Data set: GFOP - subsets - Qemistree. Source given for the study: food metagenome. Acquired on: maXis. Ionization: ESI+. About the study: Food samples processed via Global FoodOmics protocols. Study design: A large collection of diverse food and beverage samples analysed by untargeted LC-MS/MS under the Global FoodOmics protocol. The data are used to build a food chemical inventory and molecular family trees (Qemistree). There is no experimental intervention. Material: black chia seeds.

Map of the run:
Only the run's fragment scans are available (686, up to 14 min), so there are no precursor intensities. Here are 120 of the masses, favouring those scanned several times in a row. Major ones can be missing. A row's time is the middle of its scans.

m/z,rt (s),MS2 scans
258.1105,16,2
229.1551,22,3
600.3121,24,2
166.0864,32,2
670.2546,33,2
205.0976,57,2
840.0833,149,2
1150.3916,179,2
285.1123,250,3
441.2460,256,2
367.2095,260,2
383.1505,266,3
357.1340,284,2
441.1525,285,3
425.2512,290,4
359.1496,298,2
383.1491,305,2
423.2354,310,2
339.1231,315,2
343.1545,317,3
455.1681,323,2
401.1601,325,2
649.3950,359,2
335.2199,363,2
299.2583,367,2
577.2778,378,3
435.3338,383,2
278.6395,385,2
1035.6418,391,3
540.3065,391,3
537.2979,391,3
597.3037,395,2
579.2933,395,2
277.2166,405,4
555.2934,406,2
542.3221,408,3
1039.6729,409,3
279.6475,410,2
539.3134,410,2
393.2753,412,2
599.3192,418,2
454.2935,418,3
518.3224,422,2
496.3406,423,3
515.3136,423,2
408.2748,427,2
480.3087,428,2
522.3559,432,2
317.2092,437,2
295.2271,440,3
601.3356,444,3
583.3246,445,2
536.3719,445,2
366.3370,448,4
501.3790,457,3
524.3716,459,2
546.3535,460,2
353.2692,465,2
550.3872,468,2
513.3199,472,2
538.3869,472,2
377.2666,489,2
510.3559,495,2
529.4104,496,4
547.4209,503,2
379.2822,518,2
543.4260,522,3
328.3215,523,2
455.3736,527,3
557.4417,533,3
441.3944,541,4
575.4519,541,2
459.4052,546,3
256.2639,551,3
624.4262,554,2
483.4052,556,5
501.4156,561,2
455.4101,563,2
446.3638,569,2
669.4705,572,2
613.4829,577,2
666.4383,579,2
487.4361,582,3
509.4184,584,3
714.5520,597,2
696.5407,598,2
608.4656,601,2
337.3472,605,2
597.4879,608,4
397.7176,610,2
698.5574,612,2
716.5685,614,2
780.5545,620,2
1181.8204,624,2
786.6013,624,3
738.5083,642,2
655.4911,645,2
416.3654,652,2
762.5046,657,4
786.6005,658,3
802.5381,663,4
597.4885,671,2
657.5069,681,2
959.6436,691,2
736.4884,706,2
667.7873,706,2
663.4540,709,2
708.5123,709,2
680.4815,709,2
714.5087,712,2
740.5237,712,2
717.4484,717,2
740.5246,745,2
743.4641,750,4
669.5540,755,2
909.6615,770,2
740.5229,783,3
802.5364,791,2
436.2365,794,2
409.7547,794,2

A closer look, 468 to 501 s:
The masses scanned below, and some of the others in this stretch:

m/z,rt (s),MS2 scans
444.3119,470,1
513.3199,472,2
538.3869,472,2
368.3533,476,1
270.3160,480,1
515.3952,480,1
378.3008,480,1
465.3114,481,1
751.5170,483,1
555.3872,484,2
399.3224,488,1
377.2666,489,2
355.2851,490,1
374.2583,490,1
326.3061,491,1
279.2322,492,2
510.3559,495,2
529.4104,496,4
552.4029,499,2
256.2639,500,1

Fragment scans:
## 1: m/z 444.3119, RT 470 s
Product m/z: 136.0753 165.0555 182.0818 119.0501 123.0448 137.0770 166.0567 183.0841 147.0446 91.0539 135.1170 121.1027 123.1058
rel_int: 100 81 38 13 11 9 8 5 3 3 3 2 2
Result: FA 18:2 amide of tyrosine, C27H41NO4, [M+H]+ (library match). Double-bond position and branching are not determined.
Peak formulas, by exact mass:
- 182.0818: C9H12NO3+
- 165.0555: C9H9O3+
- 147.0446: C9H7O2+
- 136.0753: C8H10NO+
- 123.0448: C7H7O2+
- 119.0501: C8H7O+
- 91.0539: C7H7+

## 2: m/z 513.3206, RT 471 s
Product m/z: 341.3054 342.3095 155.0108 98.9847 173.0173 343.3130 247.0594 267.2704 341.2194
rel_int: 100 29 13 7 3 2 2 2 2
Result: Likely the lipid LPG 18:0 (C24H49O9P, [M+H]+).
Peak formulas, by exact mass:
- 341.3054: C21H41O3+ loss of C3H9O6P
- 155.0108: C3H8O5P+
- 98.9847: H4O4P+

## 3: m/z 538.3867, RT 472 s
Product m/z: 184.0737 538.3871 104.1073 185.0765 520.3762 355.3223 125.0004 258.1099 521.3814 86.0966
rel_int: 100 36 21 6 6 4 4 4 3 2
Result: lysophosphatidylcholine; LPC 19:0; C27H56NO7P; [M+H]+.
Peak formulas, by exact mass:
- 538.3871: precursor
- 520.3762: C27H55NO6P+ loss of H2O
- 355.3223: C22H43O3+ loss of C5H14NO4P
- 184.0737: C5H15NO4P+
- 104.1073: C5H14NO+

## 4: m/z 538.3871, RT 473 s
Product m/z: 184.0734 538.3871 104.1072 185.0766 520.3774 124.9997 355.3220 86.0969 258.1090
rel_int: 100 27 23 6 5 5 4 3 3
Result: lysophosphatidylcholine; LPC 19:0; C27H56NO7P; [M+H]+.
Peak formulas, by exact mass:
- 538.3871: precursor
- 520.3774: C27H55NO6P+ loss of H2O
- 355.3220: C22H43O3+ loss of C5H14NO4P
- 184.0734: C5H15NO4P+
- 124.9997: C2H6O4P+
- 104.1072: C5H14NO+

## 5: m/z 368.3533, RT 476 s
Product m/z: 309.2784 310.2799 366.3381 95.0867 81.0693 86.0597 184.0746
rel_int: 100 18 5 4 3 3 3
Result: Tentatively the lipid FA 18:1 ester of choline (C23H46NO2, [M]+).
Peak formulas, by exact mass:
- 309.2784: C20H37O2+ loss of C3H9N

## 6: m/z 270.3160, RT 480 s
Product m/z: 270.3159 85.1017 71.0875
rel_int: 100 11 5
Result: Ion formula C18H40N+; adduct and structure open. Class: Organonitrogen compounds.
Peak formulas, by exact mass:
- 270.3159: precursor
- 85.1017: C6H13+ loss of C12H27N

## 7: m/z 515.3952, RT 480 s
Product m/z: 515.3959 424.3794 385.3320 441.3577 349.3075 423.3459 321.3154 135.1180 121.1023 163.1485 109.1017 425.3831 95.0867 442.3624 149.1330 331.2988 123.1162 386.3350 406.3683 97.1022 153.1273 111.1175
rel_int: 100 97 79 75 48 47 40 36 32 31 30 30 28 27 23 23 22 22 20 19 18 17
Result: By mass alone: 163.1485 C12H19+, 153.1273 C10H17O+, 149.1330 C11H17+, 111.1175 C8H15+, 109.1017 C8H13+. No confident formula. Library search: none.

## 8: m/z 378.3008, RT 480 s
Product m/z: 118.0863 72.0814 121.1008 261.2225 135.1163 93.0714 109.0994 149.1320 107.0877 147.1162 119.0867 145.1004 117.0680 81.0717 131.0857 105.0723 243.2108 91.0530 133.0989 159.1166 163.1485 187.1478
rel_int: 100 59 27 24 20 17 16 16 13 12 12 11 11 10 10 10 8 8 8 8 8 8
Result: Ion formula C23H40NO3+; adduct and structure open.
Peak formulas, by exact mass:
- 261.2225: C18H29O+ loss of C5H11NO2
- 243.2108: C18H27+ loss of C5H13NO3
- 187.1478: C14H19+ loss of C9H21NO3
- 163.1485: C12H19+
- 159.1166: C12H15+
- 149.1320: C11H17+
- 147.1162: C11H15+
- 145.1004: C11H13+
- 135.1163: C10H15+
- 131.0857: C10H11+
- 121.1008: C9H13+
- 118.0863: C5H12NO2+
- 72.0814: C4H10N+

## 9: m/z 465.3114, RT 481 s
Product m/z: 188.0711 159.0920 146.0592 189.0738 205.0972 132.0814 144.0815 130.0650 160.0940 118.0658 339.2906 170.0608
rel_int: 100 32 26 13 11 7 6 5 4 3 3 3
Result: Ion formula C29H41N2O3+; adduct and structure open.
Peak formulas, by exact mass:
- 205.0972: C11H13N2O2+
- 188.0711: C11H10NO2+
- 159.0920: C10H11N2+
- 144.0815: C10H10N+
- 132.0814: C9H10N+
- 130.0650: C9H8N+

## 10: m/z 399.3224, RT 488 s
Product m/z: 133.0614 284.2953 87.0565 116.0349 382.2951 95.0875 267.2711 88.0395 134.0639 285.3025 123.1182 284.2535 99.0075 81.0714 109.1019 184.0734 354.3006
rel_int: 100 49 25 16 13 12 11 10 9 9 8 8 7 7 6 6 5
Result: C22H42N2O4, [M+H]+, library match (level 2). SMILES CCCCCCCCCCCCCCCCCC(=O)NC(CC(N)=O)C(=O)O Chain isomers are possible.
Peak formulas, by exact mass:
- 382.2951: C22H40NO4+ loss of NH3
- 354.3006: C21H40NO3+ loss of CH3NO
- 284.2953: C18H38NO+ loss of C4H5NO3
- 133.0614: C4H9N2O3+
- 116.0349: C4H6NO3+
- 109.1019: C8H13+
- 99.0075: C4H3O3+
- 88.0395: C3H6NO2+

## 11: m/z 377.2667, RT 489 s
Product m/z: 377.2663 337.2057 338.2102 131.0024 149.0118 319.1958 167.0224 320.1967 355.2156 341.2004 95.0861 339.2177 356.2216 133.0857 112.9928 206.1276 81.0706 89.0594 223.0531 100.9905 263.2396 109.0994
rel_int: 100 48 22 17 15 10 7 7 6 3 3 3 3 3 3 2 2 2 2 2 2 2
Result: Ion formula C21H38NaO4+; adduct and structure open. This ion alone may not settle the call. Much of the strong signal is not assigned to this ion.

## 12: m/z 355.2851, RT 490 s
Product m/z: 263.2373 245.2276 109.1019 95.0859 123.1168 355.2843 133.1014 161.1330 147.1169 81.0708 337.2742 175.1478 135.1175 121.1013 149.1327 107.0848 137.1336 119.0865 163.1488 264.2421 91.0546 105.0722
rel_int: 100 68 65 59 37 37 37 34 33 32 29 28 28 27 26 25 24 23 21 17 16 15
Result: Ion C21H39O4+, likely [M+H]+ of C21H38O4; structure open.
Peak formulas, by exact mass:
- 355.2843: precursor
- 337.2742: C21H37O3+ loss of H2O
- 263.2373: C18H31O+ loss of C3H8O3
- 245.2276: C18H29+
- 175.1478: C13H19+
- 163.1488: C12H19+ loss of C9H20O4
- 161.1330: C12H17+
- 149.1327: C11H17+
- 147.1169: C11H15+
- 137.1336: C10H17+
- 135.1175: C10H15+
- 133.1014: C10H13+
- 123.1168: C9H15+
- 121.1013: C9H13+
- 119.0865: C9H11+
- 109.1019: C8H13+
- 107.0848: C8H11+
- 95.0859: C7H11+
- 91.0546: C7H7+
- 81.0708: C6H9+

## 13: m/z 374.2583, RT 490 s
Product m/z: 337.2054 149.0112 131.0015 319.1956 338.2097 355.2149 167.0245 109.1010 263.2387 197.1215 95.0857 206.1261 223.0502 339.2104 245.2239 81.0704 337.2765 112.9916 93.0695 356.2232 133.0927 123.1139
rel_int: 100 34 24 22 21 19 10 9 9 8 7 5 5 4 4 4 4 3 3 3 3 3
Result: By mass alone: 109.1010 C8H13+, 95.0857 C7H11+. No confident formula. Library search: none.

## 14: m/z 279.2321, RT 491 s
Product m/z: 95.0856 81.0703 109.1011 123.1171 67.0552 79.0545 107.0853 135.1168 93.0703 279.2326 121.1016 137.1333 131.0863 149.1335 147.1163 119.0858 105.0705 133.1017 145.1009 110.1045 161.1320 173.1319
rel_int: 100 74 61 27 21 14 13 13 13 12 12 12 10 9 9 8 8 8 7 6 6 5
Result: Likely the lipid FA 18:3 (C18H30O2, [M+H]+).
Peak formulas, by exact mass:
- 279.2326: precursor
- 161.1320: C12H17+ loss of C6H14O2
- 149.1335: C11H17+ loss of C7H14O2
- 147.1163: C11H15+ loss of C7H16O2
- 145.1009: C11H13+
- 137.1333: C10H17+ loss of C8H14O2
- 135.1168: C10H15+ loss of C8H16O2
- 133.1017: C10H13+ loss of C8H18O2
- 131.0863: C10H11+
- 123.1171: C9H15+ loss of C9H16O2
- 121.1016: C9H13+ loss of C9H18O2
- 119.0858: C9H11+ loss of C9H20O2
- 109.1011: C8H13+ loss of C10H18O2
- 107.0853: C8H11+ loss of C10H20O2
- 105.0705: C8H9+ loss of C10H22O2
- 95.0856: C7H11+ loss of C11H20O2
- 93.0703: C7H9+ loss of C11H22O2
- 81.0703: C6H9+ loss of C12H22O2
- 79.0545: C6H7+
- 67.0552: C5H7+

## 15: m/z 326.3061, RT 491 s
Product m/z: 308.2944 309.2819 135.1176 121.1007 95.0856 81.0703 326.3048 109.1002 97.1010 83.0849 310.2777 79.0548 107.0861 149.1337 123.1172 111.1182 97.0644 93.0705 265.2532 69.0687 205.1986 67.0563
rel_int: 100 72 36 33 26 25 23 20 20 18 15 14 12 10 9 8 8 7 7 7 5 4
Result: Tentatively the lipid NAE 18:1 (C20H39NO2, [M+H]+).
Peak formulas, by exact mass:
- 326.3048: precursor
- 308.2944: C20H38NO+ loss of H2O
- 265.2532: C18H33O+ loss of C2H7NO
- 135.1176: C10H15+
- 123.1172: C9H15+
- 121.1007: C9H13+
- 107.0861: C8H11+
- 97.1010: C7H13+
- 97.0644: C6H9O+
- 95.0856: C7H11+
- 93.0705: C7H9+
- 83.0849: C6H11+
- 81.0703: C6H9+
- 79.0548: C6H7+

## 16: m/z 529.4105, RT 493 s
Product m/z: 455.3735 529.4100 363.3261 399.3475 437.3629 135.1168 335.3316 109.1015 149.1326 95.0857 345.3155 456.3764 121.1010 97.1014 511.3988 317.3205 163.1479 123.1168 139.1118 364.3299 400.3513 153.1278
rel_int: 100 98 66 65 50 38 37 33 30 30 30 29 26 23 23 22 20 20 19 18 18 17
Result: Tentative composition C30H57O7+.
Peak formulas, by exact mass:
- 529.4100: precursor
- 511.3988: C30H55O6+ loss of H2O
- 455.3735: C27H51O5+ loss of C3H6O2
- 437.3629: C27H49O4+ loss of C3H8O3
- 399.3475: C24H47O4+ loss of C6H10O3
- 363.3261: C24H43O2+ loss of C6H14O5
- 335.3316: C23H43O+ loss of C7H14O6
- 317.3205: C23H41+
- 163.1479: C12H19+
- 153.1278: C10H17O+
- 149.1326: C11H17+
- 139.1118: C9H15O+
- 135.1168: C10H15+
- 123.1168: C9H15+
- 121.1010: C9H13+
- 109.1015: C8H13+
- 97.1014: C7H13+
- 95.0857: C7H11+

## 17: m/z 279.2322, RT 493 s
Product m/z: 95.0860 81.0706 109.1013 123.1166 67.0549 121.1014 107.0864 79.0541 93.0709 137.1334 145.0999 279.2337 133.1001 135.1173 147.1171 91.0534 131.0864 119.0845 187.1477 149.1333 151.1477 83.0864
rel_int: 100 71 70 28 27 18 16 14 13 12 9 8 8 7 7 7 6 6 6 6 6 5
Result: Likely the lipid FA 18:3 (C18H30O2, [M+H]+).
Peak formulas, by exact mass:
- 279.2337: precursor
- 151.1477: C11H19+ loss of C7H12O2
- 149.1333: C11H17+ loss of C7H14O2
- 147.1171: C11H15+ loss of C7H16O2
- 137.1334: C10H17+ loss of C8H14O2
- 135.1173: C10H15+ loss of C8H16O2
- 131.0864: C10H11+
- 123.1166: C9H15+ loss of C9H16O2
- 121.1014: C9H13+ loss of C9H18O2
- 109.1013: C8H13+ loss of C10H18O2
- 107.0864: C8H11+ loss of C10H20O2
- 95.0860: C7H11+ loss of C11H20O2
- 93.0709: C7H9+ loss of C11H22O2
- 91.0534: C7H7+ loss of C11H24O2
- 83.0864: C6H11+ loss of C12H20O2
- 81.0706: C6H9+ loss of C12H22O2
- 79.0541: C6H7+
- 67.0549: C5H7+

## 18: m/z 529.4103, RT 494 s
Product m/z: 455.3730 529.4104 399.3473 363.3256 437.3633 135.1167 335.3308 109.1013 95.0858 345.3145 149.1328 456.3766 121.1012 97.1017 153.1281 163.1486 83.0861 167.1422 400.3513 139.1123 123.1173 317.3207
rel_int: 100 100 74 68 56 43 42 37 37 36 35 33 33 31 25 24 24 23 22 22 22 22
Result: Tentative composition C30H57O7+.
Peak formulas, by exact mass:
- 529.4104: precursor
- 455.3730: C27H51O5+ loss of C3H6O2
- 437.3633: C27H49O4+ loss of C3H8O3
- 399.3473: C24H47O4+ loss of C6H10O3
- 363.3256: C24H43O2+ loss of C6H14O5
- 335.3308: C23H43O+ loss of C7H14O6
- 317.3207: C23H41+
- 163.1486: C12H19+
- 153.1281: C10H17O+
- 149.1328: C11H17+
- 139.1123: C9H15O+
- 135.1167: C10H15+
- 123.1173: C9H15+
- 121.1012: C9H13+
- 109.1013: C8H13+
- 97.1017: C7H13+
- 95.0858: C7H11+
- 83.0861: C6H11+

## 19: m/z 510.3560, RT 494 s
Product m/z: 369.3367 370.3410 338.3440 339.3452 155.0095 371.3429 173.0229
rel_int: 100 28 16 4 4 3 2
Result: Lipid: LPE 20:0 (C25H52NO7P, [M+H]+).
Peak formulas, by exact mass:
- 369.3367: C23H45O3+ loss of C2H8NO4P

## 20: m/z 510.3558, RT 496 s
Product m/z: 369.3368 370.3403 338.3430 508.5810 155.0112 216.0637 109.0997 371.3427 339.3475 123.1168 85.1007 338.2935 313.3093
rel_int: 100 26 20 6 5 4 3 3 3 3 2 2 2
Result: Fragments are those of a lysophosphatidylethanolamine. Mass fits LPE 20:0, C25H52NO7P, as [M+H]+.
Peak formulas, by exact mass:
- 369.3368: C23H45O3+ loss of C2H8NO4P
- 338.3430: C22H44NO+ loss of C3H9O6P
- 155.0112: C3H8O5P+

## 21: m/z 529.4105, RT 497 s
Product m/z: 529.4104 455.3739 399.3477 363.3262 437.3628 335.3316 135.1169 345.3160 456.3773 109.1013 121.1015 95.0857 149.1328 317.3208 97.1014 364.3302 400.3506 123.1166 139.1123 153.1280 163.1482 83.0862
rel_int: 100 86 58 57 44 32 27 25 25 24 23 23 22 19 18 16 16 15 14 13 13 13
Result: Tentative composition C30H57O7+.
Peak formulas, by exact mass:
- 529.4104: precursor
- 455.3739: C27H51O5+ loss of C3H6O2
- 437.3628: C27H49O4+ loss of C3H8O3
- 399.3477: C24H47O4+ loss of C6H10O3
- 363.3262: C24H43O2+ loss of C6H14O5
- 335.3316: C23H43O+ loss of C7H14O6
- 317.3208: C23H41+
- 163.1482: C12H19+
- 153.1280: C10H17O+
- 149.1328: C11H17+
- 139.1123: C9H15O+
- 135.1169: C10H15+
- 123.1166: C9H15+
- 121.1015: C9H13+
- 109.1013: C8H13+
- 97.1014: C7H13+
- 95.0857: C7H11+
- 83.0862: C6H11+

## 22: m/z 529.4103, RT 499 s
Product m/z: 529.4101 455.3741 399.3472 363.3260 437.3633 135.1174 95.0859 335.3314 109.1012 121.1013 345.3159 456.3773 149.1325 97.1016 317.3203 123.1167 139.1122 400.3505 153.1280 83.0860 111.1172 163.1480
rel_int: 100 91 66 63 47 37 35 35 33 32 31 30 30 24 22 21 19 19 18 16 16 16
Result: Tentative composition C30H57O7+.
Peak formulas, by exact mass:
- 529.4101: precursor
- 455.3741: C27H51O5+ loss of C3H6O2
- 437.3633: C27H49O4+ loss of C3H8O3
- 399.3472: C24H47O4+ loss of C6H10O3
- 363.3260: C24H43O2+ loss of C6H14O5
- 335.3314: C23H43O+ loss of C7H14O6
- 317.3203: C23H41+
- 163.1480: C12H19+
- 153.1280: C10H17O+
- 149.1325: C11H17+
- 139.1122: C9H15O+
- 135.1174: C10H15+
- 123.1167: C9H15+
- 121.1013: C9H13+
- 111.1172: C8H15+
- 109.1012: C8H13+
- 97.1016: C7H13+
- 95.0859: C7H11+
- 83.0860: C6H11+

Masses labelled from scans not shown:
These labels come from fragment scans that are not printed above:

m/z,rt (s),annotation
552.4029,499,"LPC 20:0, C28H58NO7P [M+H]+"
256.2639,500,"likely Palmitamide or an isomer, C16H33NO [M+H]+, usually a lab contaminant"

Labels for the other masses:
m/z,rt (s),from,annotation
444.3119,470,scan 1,"putatively FA 18:2 amide of tyrosine, C27H41NO4 [M+H]+"
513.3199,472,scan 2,"likely LPG 18:0, C24H49O9P [M+H]+"
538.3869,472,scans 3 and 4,"LPC 19:0, C27H56NO7P [M+H]+"
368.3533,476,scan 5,"tentatively FA 18:1 ester of choline, C23H46NO2 [M]+"
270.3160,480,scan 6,C18H40N+
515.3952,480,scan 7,not assigned
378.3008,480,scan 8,C23H40NO3+
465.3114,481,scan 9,C29H41N2O3+
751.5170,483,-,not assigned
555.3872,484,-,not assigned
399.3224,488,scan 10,"putatively CCCCCCCCCCCCCCCCCC(=O)NC(CC(N)=O)C(=O)O or an isomer, C22H42N2O4 [M+H]+"
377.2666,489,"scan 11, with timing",probably [M+Na]+ of the molecule that gives 355.2851 (C21H38O4)
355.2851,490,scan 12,probably C21H38O4 [M+H]+
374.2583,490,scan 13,not assigned
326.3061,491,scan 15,"tentatively NAE 18:1, C20H39NO2 [M+H]+"
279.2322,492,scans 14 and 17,"likely FA 18:3, C18H30O2 [M+H]+"
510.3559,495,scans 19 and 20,"LPE 20:0, C25H52NO7P [M+H]+"
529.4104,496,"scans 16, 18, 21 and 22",tentatively C30H57O7+

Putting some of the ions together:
- At 490 s, 2 masses probably come from one molecule, C21H38O4: 355.2851 [M+H]+ and 377.2666 [M+Na]+.